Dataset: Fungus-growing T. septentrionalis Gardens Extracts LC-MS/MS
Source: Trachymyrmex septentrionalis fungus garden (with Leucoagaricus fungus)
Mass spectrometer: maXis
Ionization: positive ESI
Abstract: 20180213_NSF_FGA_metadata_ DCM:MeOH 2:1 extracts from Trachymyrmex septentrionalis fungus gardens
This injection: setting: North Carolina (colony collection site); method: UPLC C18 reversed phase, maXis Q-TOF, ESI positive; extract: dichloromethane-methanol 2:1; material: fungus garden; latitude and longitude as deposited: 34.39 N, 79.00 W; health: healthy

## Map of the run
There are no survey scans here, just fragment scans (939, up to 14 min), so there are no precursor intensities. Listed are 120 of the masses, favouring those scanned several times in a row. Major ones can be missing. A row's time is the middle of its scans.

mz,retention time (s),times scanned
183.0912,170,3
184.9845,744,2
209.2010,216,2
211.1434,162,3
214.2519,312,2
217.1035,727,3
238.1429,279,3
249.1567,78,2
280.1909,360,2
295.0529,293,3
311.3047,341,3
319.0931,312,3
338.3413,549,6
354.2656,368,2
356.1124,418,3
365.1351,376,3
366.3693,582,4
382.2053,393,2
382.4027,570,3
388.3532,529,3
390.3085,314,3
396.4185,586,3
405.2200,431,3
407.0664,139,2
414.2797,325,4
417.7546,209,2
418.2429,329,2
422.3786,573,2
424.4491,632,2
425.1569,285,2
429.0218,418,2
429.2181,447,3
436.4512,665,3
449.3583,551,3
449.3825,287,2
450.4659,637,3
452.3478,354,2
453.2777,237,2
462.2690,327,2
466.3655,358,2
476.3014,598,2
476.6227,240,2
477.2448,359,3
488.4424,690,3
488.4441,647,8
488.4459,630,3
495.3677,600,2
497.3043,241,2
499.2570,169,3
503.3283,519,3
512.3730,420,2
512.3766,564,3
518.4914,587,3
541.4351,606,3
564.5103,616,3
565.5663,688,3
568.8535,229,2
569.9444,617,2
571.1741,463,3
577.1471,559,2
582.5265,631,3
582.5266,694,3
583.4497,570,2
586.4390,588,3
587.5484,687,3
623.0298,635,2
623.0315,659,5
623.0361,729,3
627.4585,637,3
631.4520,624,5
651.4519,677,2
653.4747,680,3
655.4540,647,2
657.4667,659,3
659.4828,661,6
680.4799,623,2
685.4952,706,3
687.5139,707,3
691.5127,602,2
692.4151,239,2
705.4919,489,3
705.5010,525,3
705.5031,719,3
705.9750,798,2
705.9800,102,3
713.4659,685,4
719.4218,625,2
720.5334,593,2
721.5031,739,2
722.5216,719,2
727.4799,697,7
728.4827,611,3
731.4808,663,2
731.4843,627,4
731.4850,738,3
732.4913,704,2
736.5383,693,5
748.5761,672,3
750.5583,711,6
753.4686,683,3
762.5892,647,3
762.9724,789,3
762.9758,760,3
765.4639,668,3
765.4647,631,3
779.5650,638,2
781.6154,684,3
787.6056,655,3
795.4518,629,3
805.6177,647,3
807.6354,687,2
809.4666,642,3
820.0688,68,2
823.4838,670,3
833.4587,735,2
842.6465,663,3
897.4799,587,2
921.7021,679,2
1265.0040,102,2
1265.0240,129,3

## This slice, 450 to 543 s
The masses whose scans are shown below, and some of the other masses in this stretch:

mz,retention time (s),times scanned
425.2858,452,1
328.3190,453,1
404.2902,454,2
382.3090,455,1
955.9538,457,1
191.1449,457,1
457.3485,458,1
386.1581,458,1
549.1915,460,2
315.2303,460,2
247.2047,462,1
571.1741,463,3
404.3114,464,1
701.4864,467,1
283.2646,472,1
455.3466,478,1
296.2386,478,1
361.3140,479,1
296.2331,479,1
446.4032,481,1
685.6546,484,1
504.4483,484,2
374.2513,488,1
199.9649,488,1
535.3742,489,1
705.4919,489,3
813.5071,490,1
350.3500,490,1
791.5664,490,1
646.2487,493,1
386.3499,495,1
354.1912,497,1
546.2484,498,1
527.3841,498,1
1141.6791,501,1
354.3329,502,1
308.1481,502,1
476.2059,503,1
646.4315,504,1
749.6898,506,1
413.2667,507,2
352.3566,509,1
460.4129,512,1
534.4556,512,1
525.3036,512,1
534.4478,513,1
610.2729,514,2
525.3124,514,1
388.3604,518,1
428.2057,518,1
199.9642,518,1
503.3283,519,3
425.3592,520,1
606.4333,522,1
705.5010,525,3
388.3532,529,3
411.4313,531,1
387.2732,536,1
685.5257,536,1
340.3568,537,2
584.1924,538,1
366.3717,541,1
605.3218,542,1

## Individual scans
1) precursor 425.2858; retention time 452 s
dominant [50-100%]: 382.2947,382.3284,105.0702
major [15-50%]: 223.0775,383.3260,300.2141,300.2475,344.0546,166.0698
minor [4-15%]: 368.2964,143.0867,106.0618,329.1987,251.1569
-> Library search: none. No formula scored well. Fragments with one fitting formula: 143.0867 C11H11+, 105.0702 C8H9+.

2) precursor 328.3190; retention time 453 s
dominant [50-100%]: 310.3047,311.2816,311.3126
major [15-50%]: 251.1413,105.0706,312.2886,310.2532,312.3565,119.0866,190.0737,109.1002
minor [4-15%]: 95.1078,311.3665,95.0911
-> Best ion formula, uncertain: C20H42NO2+.

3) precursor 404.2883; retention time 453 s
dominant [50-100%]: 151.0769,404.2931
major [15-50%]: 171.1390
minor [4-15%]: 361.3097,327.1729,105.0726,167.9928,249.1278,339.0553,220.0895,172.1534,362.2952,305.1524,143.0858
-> Best ion formula, uncertain: C26H39NNaO+. This ion alone may not settle the call. Some main peaks are unassigned, so the spectrum may be mixed.

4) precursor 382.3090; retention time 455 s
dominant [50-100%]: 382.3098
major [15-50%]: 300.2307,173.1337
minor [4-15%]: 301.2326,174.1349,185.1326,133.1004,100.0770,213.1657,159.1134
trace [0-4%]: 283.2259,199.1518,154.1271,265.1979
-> Best ion formula, uncertain: C26H40NO+.
Peaks:
  100.0770: C5H10NO+
  133.1004: C10H13+
  173.1337: C13H17+
  185.1326: C14H17+ (C12H23NO lost)
  213.1657: C16H21+ (C10H19NO lost)
  300.2307: C20H30NO+ (C6H10 lost)
  382.3098: precursor
Candidates for C26H39NO [M+H]+, with the chance of each:
  0.38 C=C1CC23CCC4C(C)(C(=O)NC5CCCCC5)CCCC4(C)C2=CCC1C3
  0.04 CC(C)c1ccc2c(c1)CCC1C(C)(CNC(=O)C3CCCC3)CCCC21C
  0.58 not listed

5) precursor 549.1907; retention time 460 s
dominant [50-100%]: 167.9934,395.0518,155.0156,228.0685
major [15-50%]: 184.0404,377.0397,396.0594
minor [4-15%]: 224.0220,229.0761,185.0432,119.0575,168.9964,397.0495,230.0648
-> Ion C27H37N2O4S3+, likely [M+H]+ of C27H36N2O4S3; structure open.
Peaks:
  155.0156: C7H7O2S+
  167.9934: C7H6NS2+
  184.0404: C11H6NO2+
  228.0685: C10H14NO3S+
  229.0761: C16H9N2+
  230.0648: C13H12NOS+

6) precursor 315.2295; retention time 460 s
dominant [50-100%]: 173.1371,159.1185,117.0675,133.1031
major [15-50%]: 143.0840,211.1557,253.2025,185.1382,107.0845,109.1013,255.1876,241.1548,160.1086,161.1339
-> The ion is C21H31O2+. This scan alone may not settle the call. Some main peaks are unassigned, so the spectrum may be mixed.

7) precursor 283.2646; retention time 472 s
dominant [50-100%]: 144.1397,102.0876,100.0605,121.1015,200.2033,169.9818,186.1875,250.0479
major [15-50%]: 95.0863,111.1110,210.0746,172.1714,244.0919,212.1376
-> Best ion formula, uncertain: C18H35O2+. This scan alone may not settle the call. Some main peaks are unassigned, so the spectrum may be mixed.

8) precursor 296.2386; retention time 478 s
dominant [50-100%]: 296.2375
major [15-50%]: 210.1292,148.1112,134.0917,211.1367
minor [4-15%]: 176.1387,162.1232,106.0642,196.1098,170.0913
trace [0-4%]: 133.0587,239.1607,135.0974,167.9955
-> The ion is C21H30N+. This scan alone may not settle the call.

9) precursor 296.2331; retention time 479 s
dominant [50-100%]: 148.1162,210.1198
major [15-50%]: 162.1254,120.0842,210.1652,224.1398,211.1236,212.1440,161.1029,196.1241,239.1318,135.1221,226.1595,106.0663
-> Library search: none. No formula scored well. Fragments with one fitting formula: 106.0663 C7H8N+.

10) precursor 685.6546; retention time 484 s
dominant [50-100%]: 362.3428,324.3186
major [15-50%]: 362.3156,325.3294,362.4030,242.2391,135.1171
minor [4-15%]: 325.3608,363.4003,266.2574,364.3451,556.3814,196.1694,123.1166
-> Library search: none. No formula scored well. Fragments with one fitting formula: 135.1171 C10H15+, 123.1166 C9H15+.

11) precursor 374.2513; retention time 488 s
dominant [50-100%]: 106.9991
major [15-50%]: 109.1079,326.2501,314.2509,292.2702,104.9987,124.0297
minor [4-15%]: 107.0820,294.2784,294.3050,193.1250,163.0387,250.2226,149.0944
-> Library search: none. No formula scored well. Neutral losses: CH4S to 326.2501.

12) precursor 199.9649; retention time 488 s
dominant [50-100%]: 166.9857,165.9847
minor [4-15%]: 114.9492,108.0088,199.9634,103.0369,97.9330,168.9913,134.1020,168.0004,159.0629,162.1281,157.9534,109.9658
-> Best ion formula, uncertain: C7H6NS3+. This scan alone may not settle the call.

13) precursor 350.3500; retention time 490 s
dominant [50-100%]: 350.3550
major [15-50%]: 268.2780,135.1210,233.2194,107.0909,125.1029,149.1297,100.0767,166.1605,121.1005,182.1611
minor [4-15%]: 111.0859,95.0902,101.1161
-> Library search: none. No formula scored well. Fragments with one fitting formula: 100.0767 C5H10NO+.

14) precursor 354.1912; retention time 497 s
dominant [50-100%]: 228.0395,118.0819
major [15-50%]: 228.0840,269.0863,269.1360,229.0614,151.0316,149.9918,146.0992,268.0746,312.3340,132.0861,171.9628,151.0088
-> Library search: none. No formula scored well.

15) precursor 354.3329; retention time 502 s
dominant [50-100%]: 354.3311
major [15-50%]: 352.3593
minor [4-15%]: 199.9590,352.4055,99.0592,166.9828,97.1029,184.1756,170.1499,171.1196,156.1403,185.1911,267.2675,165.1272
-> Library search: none. No formula scored well.

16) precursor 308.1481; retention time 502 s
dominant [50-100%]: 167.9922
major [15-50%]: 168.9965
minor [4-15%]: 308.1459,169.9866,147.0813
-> Best ion formula, uncertain: C17H26NS2+. This scan alone may not settle the call.

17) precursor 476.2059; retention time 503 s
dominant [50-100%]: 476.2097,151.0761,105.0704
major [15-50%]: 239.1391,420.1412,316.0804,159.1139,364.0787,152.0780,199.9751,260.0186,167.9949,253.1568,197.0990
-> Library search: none. Ranked ion formulas (unconfirmed): C20H34N3O8S+, score 0.09. Fragments with one fitting formula: 105.0704 C8H9+.

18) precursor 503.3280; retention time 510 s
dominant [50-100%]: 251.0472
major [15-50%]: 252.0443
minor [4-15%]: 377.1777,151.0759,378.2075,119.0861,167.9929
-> Best ion formula, uncertain: C30H48O4P+. This scan alone may not settle the call.
Peaks:
  119.0861: C9H11+
  251.0472: C12H12O4P+

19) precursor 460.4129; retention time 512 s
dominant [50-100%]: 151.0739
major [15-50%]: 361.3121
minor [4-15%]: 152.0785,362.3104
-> Best ion formula, uncertain: C30H54NO2+.

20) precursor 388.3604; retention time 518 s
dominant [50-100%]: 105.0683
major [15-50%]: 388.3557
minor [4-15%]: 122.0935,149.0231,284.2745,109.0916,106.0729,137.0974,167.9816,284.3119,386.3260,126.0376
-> The ion is C26H46NO+. This scan alone may not settle the call. Some main peaks are unassigned, so the spectrum may be mixed.

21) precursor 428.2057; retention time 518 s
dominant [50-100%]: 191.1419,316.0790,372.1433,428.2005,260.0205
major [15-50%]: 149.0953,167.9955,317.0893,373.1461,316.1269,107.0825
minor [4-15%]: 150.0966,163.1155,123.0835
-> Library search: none. No formula scored well. Neutral losses: C4H8 to 372.1433.

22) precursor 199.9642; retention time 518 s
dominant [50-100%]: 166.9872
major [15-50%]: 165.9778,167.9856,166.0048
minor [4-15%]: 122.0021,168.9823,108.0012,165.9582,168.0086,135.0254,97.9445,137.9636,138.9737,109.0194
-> Best ion formula, uncertain: C7H6NS3+. This scan alone may not settle the call.
Peaks:
  165.9778: C7H4NS2+ (H2S lost)
  166.9872: C7H5NS2+•

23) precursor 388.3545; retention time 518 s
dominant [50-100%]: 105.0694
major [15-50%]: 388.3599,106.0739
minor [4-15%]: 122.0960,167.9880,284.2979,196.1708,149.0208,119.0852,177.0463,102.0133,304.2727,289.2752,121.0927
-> Ion C26H46NO+, likely [M+H]+ of C26H45NO; structure open.
Peaks:
  105.0694: C8H9+
  119.0852: C9H11+
  122.0960: C8H12N+
  196.1708: C12H22NO+ (C14H24 lost)
  388.3599: precursor
Candidates for C26H45NO [M+H]+, with the chance of each:
  0.12 N-(2-phenylethyl)octadecanamide, CCCCCCCCCCCCCCCCCC(=O)NCCc1ccccc1 (in silico)
  0.05 N-(1-phenylethyl)octadecanamide, CCCCCCCCCCCCCCCCCC(=O)NC(C)c1ccccc1
  0.83 not listed

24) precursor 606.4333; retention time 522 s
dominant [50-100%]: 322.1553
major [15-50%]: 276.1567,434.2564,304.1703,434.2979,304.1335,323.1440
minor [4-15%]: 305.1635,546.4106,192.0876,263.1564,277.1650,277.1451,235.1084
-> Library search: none. No formula scored well. Neutral losses: C2H4O2 to 546.4106.

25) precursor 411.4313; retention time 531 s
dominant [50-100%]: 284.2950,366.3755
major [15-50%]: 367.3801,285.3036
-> Ion C26H55N2O+, likely [M+H]+ of C26H54N2O; structure open.
Peaks:
  284.2950: C18H38NO+ (C8H17N lost)
  366.3755: C24H48NO+ (C2H7N lost)

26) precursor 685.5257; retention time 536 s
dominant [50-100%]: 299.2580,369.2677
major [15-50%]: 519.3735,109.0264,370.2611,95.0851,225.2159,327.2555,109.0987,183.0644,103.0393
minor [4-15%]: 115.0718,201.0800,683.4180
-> Best ion formula, uncertain: C39H73O9+. Some main peaks are unassigned, so the spectrum may be mixed.

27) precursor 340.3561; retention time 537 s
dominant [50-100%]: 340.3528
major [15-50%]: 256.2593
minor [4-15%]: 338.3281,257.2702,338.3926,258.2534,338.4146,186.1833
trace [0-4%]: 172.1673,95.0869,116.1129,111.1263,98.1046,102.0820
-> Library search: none. No formula scored well. Fragments with one fitting formula: 95.0869 C7H11+.

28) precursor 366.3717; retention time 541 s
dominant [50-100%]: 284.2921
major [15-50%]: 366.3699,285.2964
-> Best ion formula, uncertain: C24H48NO+. This scan alone may not settle the call.

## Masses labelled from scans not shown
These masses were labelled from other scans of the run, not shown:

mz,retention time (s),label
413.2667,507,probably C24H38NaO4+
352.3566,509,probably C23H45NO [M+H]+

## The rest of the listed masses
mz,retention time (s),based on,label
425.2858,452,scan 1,unknown
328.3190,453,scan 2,tentatively C20H42NO2+
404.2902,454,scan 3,tentatively C26H39NNaO+ (the spectrum may be mixed)
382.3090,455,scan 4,tentatively C26H40NO+
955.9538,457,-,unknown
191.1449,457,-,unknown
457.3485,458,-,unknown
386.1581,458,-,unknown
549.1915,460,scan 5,probably C27H36N2O4S3 [M+H]+
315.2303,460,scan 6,probably C21H31O2+ (the spectrum may be mixed)
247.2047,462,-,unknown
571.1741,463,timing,probably [M+Na]+ of the molecule that gives 549.1915 (C27H36N2O4S3)
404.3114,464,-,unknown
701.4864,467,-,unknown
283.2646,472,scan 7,tentatively C18H35O2+ (the spectrum may be mixed)
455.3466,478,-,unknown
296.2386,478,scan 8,probably C21H30N+
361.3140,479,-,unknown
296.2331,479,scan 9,unknown
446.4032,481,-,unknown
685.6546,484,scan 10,unknown
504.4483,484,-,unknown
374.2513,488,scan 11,unknown
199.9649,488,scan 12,tentatively C7H6NS3+
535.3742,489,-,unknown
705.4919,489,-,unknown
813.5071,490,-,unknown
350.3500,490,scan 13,unknown
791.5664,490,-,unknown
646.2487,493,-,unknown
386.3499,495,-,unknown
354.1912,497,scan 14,unknown
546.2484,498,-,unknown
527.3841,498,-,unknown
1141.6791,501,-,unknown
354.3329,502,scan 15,unknown
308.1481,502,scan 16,tentatively C17H26NS2+
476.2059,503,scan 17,unknown
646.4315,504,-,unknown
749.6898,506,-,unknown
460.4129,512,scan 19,tentatively C30H54NO2+
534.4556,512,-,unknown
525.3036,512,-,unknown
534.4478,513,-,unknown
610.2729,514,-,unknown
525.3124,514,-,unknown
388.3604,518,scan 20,probably C26H46NO+ (the spectrum may be mixed)
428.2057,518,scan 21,unknown
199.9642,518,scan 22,tentatively C7H6NS3+
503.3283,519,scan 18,tentatively C30H48O4P+
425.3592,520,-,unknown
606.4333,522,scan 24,unknown
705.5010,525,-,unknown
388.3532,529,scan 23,probably C26H45NO [M+H]+
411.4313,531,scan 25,probably C26H54N2O [M+H]+
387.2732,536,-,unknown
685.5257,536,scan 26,tentatively C39H73O9+ (the spectrum may be mixed)
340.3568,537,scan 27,unknown
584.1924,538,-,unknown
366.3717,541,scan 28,tentatively C24H48NO+
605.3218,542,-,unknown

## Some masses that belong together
- At 460 s, 2 masses probably come from one molecule, C27H36N2O4S3: 549.1915 [M+H]+ and 571.1741 [M+Na]+.